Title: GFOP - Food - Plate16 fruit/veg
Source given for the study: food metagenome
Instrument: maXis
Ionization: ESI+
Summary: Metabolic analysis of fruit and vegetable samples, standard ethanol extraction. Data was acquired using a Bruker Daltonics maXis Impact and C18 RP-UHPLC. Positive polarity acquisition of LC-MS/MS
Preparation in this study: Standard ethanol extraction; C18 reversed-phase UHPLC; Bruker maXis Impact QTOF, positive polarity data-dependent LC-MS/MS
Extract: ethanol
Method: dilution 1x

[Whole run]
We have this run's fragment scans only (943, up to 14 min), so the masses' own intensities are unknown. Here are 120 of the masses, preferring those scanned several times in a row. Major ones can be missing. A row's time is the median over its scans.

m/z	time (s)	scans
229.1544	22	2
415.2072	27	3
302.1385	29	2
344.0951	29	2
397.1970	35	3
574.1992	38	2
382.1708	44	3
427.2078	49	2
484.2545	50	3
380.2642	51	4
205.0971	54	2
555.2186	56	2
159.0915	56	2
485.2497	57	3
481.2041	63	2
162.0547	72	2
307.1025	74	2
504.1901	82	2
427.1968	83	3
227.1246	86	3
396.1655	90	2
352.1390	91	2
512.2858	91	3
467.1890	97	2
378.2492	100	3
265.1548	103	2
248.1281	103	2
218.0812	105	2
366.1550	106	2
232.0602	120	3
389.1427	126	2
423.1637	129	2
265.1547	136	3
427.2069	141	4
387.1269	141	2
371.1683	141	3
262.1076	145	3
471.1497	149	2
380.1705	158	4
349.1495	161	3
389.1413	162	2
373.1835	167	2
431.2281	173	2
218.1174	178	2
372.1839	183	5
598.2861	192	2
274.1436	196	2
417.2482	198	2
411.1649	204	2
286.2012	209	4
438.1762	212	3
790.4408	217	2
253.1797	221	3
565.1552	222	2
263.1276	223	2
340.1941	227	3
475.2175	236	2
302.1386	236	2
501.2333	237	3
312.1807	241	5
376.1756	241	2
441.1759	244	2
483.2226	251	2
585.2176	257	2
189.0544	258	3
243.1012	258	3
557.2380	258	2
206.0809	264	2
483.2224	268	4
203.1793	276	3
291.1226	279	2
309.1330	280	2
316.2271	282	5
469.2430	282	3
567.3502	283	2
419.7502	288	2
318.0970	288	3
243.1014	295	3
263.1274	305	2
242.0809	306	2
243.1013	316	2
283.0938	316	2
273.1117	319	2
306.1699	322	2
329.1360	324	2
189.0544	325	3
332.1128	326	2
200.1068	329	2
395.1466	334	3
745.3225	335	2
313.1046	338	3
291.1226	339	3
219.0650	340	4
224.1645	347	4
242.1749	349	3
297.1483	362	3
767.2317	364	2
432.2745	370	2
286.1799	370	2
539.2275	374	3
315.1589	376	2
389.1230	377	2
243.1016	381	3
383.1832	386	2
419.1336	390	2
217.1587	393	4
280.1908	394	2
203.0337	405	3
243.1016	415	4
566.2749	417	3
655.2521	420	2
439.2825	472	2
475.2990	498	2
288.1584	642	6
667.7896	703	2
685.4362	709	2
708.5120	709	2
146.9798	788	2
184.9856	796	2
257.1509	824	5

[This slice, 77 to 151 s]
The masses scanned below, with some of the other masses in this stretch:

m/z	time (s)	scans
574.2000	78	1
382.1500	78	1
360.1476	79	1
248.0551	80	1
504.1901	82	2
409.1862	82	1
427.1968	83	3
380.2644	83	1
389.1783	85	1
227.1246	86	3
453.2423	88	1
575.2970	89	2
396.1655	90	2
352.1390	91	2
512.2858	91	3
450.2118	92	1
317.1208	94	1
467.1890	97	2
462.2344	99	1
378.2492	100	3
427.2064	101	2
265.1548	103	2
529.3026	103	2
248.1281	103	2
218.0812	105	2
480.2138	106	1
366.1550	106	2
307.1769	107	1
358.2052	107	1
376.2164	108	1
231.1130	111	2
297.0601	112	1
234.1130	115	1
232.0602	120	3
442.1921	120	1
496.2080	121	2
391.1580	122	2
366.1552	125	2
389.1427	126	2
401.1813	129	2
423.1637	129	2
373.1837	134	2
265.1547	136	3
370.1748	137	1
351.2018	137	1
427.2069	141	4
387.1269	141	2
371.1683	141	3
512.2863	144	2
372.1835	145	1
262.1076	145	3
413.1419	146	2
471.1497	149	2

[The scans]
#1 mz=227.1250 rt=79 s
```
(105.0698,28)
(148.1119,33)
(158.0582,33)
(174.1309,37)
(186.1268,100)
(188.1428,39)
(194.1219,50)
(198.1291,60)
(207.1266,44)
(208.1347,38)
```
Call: By mass alone: 148.1119 C10H14N+.

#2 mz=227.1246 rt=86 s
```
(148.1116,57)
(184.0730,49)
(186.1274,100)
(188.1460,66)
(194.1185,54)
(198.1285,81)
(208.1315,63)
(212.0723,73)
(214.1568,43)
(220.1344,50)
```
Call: By mass alone: 148.1116 C10H14N+.

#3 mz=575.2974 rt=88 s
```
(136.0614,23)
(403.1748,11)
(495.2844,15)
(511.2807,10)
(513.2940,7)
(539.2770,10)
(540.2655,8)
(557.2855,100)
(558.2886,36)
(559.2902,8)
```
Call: Neutral losses: H2O to 557.2855, 2 H2O to 539.2770, CH2O2 + H2O to 511.2807. By mass alone: 136.0614 C5H6N5+.

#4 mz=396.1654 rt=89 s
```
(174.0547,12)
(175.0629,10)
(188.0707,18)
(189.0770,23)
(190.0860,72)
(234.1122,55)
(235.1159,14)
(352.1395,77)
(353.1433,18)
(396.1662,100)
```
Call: Neutral losses: C6H10O5 to 234.1122. C19H26NO8+; most likely C19H25NO8 as [M+H]+. No structure assigned. Confidence 0.79.

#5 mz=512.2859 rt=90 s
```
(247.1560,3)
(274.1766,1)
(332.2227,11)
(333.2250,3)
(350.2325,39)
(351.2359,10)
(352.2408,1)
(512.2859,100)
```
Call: Neutral losses: C6H10O5 to 350.2325, C6H12O6 to 332.2227. C26H42NO9+; most likely C26H41NO9 as [M+H]+. No structure assigned. Confidence 0.80.

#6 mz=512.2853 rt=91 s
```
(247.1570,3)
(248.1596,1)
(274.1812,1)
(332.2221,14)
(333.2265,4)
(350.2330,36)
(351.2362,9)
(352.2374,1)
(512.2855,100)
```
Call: Neutral losses: C6H10O5 to 350.2330, C6H12O6 to 332.2221. C26H42NO9+; most likely C26H41NO9 as [M+H]+. No structure assigned. Confidence 0.80.

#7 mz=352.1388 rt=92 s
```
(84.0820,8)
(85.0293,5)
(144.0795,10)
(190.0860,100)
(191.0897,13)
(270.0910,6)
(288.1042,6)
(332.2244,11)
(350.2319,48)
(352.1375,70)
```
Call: Neutral losses: C6H10O5 to 190.0860. C17H22NO7+; most likely C17H21NO7 as [M+H]+. No structure assigned. This scan alone may not settle the call. Confidence 0.89.
Ranked candidates for C17H21NO7 [M+H]+: Cn1c(=O)cc(COC2OC(CO)C(O)C(O)C2O)c2ccccc21 (in silico), p=0.07; Cn1c(COC2OC(CO)C(O)C(O)C2O)cc(=O)c2ccccc21 (in silico), p=0.06; other, p=0.87

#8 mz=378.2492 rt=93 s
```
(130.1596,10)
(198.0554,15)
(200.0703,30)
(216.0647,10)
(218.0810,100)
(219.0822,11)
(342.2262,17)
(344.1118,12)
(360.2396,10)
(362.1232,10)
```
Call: Tentative composition C18H36NO7+. This scan alone may not settle the call. Much of the strong signal is not assigned to this ion.

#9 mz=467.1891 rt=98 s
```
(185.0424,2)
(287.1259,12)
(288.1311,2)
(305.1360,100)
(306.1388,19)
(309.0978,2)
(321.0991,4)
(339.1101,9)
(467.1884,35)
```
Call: C21H32NaO10+; most likely C21H32O10 as [M+Na]+. No structure assigned. Confidence 0.98.

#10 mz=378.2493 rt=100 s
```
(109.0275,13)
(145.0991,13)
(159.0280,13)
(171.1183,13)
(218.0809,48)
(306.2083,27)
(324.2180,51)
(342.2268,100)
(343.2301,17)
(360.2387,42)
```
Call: C18H36NO7+; most likely C18H35NO7 as [M+H]+. No structure assigned. Confidence 0.91.

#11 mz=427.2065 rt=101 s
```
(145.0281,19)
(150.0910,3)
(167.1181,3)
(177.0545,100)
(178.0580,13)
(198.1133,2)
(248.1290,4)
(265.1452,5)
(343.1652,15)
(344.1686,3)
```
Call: C20H31N2O8+; most likely C20H30N2O8 as [M+H]+. No structure assigned. Confidence 0.95.
Ranked candidates for C20H30N2O8 [M+H]+: COc1cc(C=CC(=O)NCCCCNCC(=O)C(O)C(O)C(O)CO)ccc1O (in silico), p=0.21; other, p=0.79

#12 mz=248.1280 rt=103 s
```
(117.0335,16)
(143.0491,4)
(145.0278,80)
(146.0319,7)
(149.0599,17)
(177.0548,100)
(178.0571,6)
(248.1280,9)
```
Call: The ion is C14H18NO3+. Confidence 1.00. Class: Cinnamic acids and derivatives.

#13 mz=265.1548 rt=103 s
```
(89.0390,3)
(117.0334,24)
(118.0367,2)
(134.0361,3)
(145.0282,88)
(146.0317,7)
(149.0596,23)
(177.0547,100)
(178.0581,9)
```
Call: Neutral formula C14H20N2O3 ([M+H]+); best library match Feruloylputrescine, SMILES COc1cc(C=CC(=O)NCCCCN)ccc1O.

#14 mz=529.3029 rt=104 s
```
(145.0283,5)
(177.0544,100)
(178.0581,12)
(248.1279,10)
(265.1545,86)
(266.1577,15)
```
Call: Elutes with scan 13, and the two masses fit one molecule, C14H20N2O3, as [M+H]+ there and [2M+H]+ here. So this ion is probably C28H41N4O6+.

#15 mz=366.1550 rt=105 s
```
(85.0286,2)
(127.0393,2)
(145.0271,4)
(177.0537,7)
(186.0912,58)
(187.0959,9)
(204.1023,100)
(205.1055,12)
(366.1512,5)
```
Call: Neutral losses: C6H10O5 to 204.1023, C6H12O6 to 186.0912. C18H24NO7+; most likely C18H23NO7 as [M+H]+. No structure assigned. Confidence 0.84.
Ranked candidates for C18H23NO7 [M+H]+: O=C(CCCc1c[nH]c2ccccc12)OC1OC(CO)C(O)C(O)C1O, p=0.18; OCC1OC(OCCNc2cc(O)cc3ccccc23)C(O)C(O)C1O (in silico), p=0.05; other, p=0.77

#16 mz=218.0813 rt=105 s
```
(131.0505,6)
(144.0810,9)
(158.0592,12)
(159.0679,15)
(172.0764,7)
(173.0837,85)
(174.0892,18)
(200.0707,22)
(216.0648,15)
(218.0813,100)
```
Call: Neutral losses: H2O to 200.0707, C2H4O2 to 158.0592, C2H2O3 to 144.0810. Tentatively 2-(1-methyl-4-oxoquinolin-2-yl)acetic acid, Cn1c(CC(=O)O)cc(=O)c2ccccc21 (C12H11NO3, [M+H]+). Confidence 0.54. Class: Quinolines and derivatives.
Ranked candidates for C12H11NO3 [M+H]+: 2-(1-methyl-4-oxoquinolin-2-yl)acetic acid, Cn1c(CC(=O)O)cc(=O)c2ccccc21, p=0.54; 2-(1-methyl-2-oxoquinolin-4-yl)acetic acid, Cn1c(=O)cc(CC(=O)O)c2ccccc21, p=0.06; other, p=0.40

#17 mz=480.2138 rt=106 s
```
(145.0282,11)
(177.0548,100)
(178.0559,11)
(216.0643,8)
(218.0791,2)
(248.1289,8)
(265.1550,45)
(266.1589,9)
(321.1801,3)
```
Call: Ranked ion formulas (unconfirmed): C21H35N3NaO6S+ 0.21.

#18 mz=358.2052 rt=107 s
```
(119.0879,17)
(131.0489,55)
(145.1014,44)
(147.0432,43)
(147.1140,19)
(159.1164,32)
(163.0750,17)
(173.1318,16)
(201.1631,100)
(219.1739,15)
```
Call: By mass alone: 173.1318 C13H17+, 159.1164 C12H15+, 145.1014 C11H13+. Ranked ion formulas (unconfirmed): C18H32NO4S+ 0.33.

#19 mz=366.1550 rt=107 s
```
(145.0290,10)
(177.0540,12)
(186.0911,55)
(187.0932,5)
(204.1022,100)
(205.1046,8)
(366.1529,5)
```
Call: Neutral losses: C6H10O5 to 204.1022, C6H12O6 to 186.0911. C18H24NO7+; most likely C18H23NO7 as [M+H]+. No structure assigned. Confidence 0.84.
Ranked candidates for C18H23NO7 [M+H]+: O=C(CCCc1c[nH]c2ccccc12)OC1OC(CO)C(O)C(O)C1O, p=0.18; OCC1OC(OCCNc2cc(O)cc3ccccc23)C(O)C(O)C1O (in silico), p=0.05; other, p=0.77

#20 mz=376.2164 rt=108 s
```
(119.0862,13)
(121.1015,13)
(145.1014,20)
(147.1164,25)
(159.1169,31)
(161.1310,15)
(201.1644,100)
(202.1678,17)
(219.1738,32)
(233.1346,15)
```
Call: By mass alone: 159.1169 C12H15+, 147.1164 C11H15+, 145.1014 C11H13+, 121.1015 C9H13+.

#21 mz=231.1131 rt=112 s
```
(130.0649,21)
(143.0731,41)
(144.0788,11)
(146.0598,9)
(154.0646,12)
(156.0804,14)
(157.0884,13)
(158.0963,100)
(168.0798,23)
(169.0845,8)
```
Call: Level 2: Tetrahydroharman-3-carboxylic acid | C13H14N2O2 | [M+H]+ | CC1NC(C(=O)O)Cc2c1[nH]c1ccccc21

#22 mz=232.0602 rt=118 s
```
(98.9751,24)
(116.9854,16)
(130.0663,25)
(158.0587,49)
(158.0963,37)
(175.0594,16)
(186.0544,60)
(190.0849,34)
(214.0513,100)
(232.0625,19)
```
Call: Neutral losses: CH2O2 to 186.0544, C2H2O3 to 158.0587.

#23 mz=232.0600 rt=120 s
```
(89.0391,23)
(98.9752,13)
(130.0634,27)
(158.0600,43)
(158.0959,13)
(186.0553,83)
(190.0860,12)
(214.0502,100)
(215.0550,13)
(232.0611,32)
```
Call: The ion is C12H10NO4+. Confidence 0.97.

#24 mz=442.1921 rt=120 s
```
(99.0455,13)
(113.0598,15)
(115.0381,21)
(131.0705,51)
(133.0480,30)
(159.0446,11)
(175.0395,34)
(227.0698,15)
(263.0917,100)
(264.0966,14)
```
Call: Tentative composition C17H32NO12+. Confidence 0.55.

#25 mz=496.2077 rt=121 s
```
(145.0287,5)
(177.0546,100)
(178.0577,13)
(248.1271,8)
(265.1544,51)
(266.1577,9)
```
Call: Ranked ion formulas (unconfirmed): C26H30N3O7+ 0.49.

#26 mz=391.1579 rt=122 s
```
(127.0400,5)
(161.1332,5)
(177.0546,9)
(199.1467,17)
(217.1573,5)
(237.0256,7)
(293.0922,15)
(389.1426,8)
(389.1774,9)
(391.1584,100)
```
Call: Tentative composition C15H28NaO10+. This ion alone may not settle the call.

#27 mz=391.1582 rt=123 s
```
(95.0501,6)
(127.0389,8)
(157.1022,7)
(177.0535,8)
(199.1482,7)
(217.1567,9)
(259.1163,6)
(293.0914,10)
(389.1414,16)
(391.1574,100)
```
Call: Neutral losses: C5H8O4 to 259.1163. By mass alone: 127.0389 C6H7O3+.

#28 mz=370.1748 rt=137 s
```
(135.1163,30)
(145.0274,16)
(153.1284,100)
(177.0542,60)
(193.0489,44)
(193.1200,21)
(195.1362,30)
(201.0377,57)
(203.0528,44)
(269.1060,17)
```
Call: By mass alone: 135.1163 C10H15+.

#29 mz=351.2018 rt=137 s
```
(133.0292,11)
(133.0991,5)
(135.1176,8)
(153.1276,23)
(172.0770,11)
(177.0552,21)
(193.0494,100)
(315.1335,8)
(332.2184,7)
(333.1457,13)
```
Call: C16H31O8+; most likely C16H30O8 as [M+H]+. No structure assigned. Confidence 0.91. Class: Fatty Acyls. This ion alone may not settle the call.

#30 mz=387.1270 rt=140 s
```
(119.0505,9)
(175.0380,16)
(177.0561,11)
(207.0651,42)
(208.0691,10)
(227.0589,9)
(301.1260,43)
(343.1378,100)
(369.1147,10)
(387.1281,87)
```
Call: Neutral losses: CO2 to 343.1378, C3H2O3 to 301.1260.

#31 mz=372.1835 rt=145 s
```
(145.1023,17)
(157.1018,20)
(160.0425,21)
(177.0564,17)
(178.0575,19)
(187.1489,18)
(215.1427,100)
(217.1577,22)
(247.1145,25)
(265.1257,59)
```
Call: Not annotated.

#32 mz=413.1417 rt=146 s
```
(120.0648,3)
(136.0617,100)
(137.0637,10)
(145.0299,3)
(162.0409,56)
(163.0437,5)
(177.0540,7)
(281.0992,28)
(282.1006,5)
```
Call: [M+H]+ of N6-Threonylcarbamoyladenosine (C15H20N6O8); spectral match. CC(O)C(NC(=O)Nc1ncnc2c1ncn2C1OC(CO)C(O)C1O)C(=O)O

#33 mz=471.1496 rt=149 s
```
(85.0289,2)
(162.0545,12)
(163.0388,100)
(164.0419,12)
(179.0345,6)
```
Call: The ion is C21H27O12+. Confidence 0.98.

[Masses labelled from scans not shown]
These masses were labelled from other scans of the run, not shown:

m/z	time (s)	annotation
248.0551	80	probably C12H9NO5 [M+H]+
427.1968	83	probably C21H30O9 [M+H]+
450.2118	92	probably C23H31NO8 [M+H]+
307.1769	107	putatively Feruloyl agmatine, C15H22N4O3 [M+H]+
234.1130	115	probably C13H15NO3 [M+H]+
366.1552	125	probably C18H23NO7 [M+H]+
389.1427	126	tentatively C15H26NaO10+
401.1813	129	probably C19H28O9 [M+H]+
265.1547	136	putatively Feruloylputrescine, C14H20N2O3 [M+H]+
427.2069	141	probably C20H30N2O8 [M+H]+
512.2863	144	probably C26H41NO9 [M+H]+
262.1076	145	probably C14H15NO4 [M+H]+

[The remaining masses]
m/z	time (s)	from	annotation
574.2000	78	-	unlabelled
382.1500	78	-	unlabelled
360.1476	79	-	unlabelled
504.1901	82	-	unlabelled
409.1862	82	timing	probably [M+H-H2O]+ of the molecule that gives 427.1968 (C21H30O9)
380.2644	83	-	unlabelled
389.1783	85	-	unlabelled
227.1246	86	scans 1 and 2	unlabelled
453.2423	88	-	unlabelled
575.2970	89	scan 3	unlabelled
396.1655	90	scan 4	probably C19H25NO8 [M+H]+
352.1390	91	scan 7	probably C17H21NO7 [M+H]+
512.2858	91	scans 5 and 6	probably C26H41NO9 [M+H]+
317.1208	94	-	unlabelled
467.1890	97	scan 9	probably C21H32O10 [M+Na]+
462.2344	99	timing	probably [M+NH4]+ of the molecule that gives 467.1890 (C21H32O10)
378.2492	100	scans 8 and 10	probably C18H35NO7 [M+H]+
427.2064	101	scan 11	probably C20H30N2O8 [M+H]+
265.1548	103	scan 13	putatively Feruloylputrescine, C14H20N2O3 [M+H]+
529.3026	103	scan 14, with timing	probably [2M+H]+ of the molecule that gives 265.1548 (putatively Feruloylputrescine)
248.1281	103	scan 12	C14H18NO3+
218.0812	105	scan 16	tentatively 2-(1-methyl-4-oxoquinolin-2-yl)acetic acid, C12H11NO3 [M+H]+
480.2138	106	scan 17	unlabelled
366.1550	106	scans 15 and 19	probably C18H23NO7 [M+H]+
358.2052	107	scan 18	unlabelled
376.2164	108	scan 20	unlabelled
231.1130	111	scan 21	putatively Tetrahydroharman-3-carboxylic acid, C13H14N2O2 [M+H]+
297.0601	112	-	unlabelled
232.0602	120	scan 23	C12H10NO4+
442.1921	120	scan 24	tentatively C17H32NO12+
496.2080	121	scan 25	unlabelled
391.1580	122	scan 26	tentatively C15H28NaO10+
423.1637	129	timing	probably [M+Na]+ of the molecule that gives 401.1813 (C19H28O9)
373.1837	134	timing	probably [M+Na]+ of the molecule that gives 351.2018 (C16H30O8)
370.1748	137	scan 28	unlabelled
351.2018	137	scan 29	probably C16H30O8 [M+H]+
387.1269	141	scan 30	unlabelled
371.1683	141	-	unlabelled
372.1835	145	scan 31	unlabelled
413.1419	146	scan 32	putatively N6-Threonylcarbamoyladenosine, C15H20N6O8 [M+H]+
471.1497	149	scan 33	C21H27O12+

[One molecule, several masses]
- At 83 s, 2 masses probably come from one molecule, C21H30O9: 427.1968 [M+H]+ and 409.1862 [M+H-H2O]+.
- At 97 s, 2 masses probably come from one molecule, C21H32O10: 467.1890 [M+Na]+ and 462.2344 [M+NH4]+.
- At 103 s, 2 masses probably come from one molecule, putatively Feruloylputrescine (C14H20N2O3): 265.1548 [M+H]+ and 529.3026 [2M+H]+.
- At 129 s, 2 masses probably come from one molecule, C19H28O9: 401.1813 [M+H]+ and 423.1637 [M+Na]+.
- At 137 s, 2 masses probably come from one molecule, C16H30O8: 351.2018 [M+H]+ and 373.1837 [M+Na]+.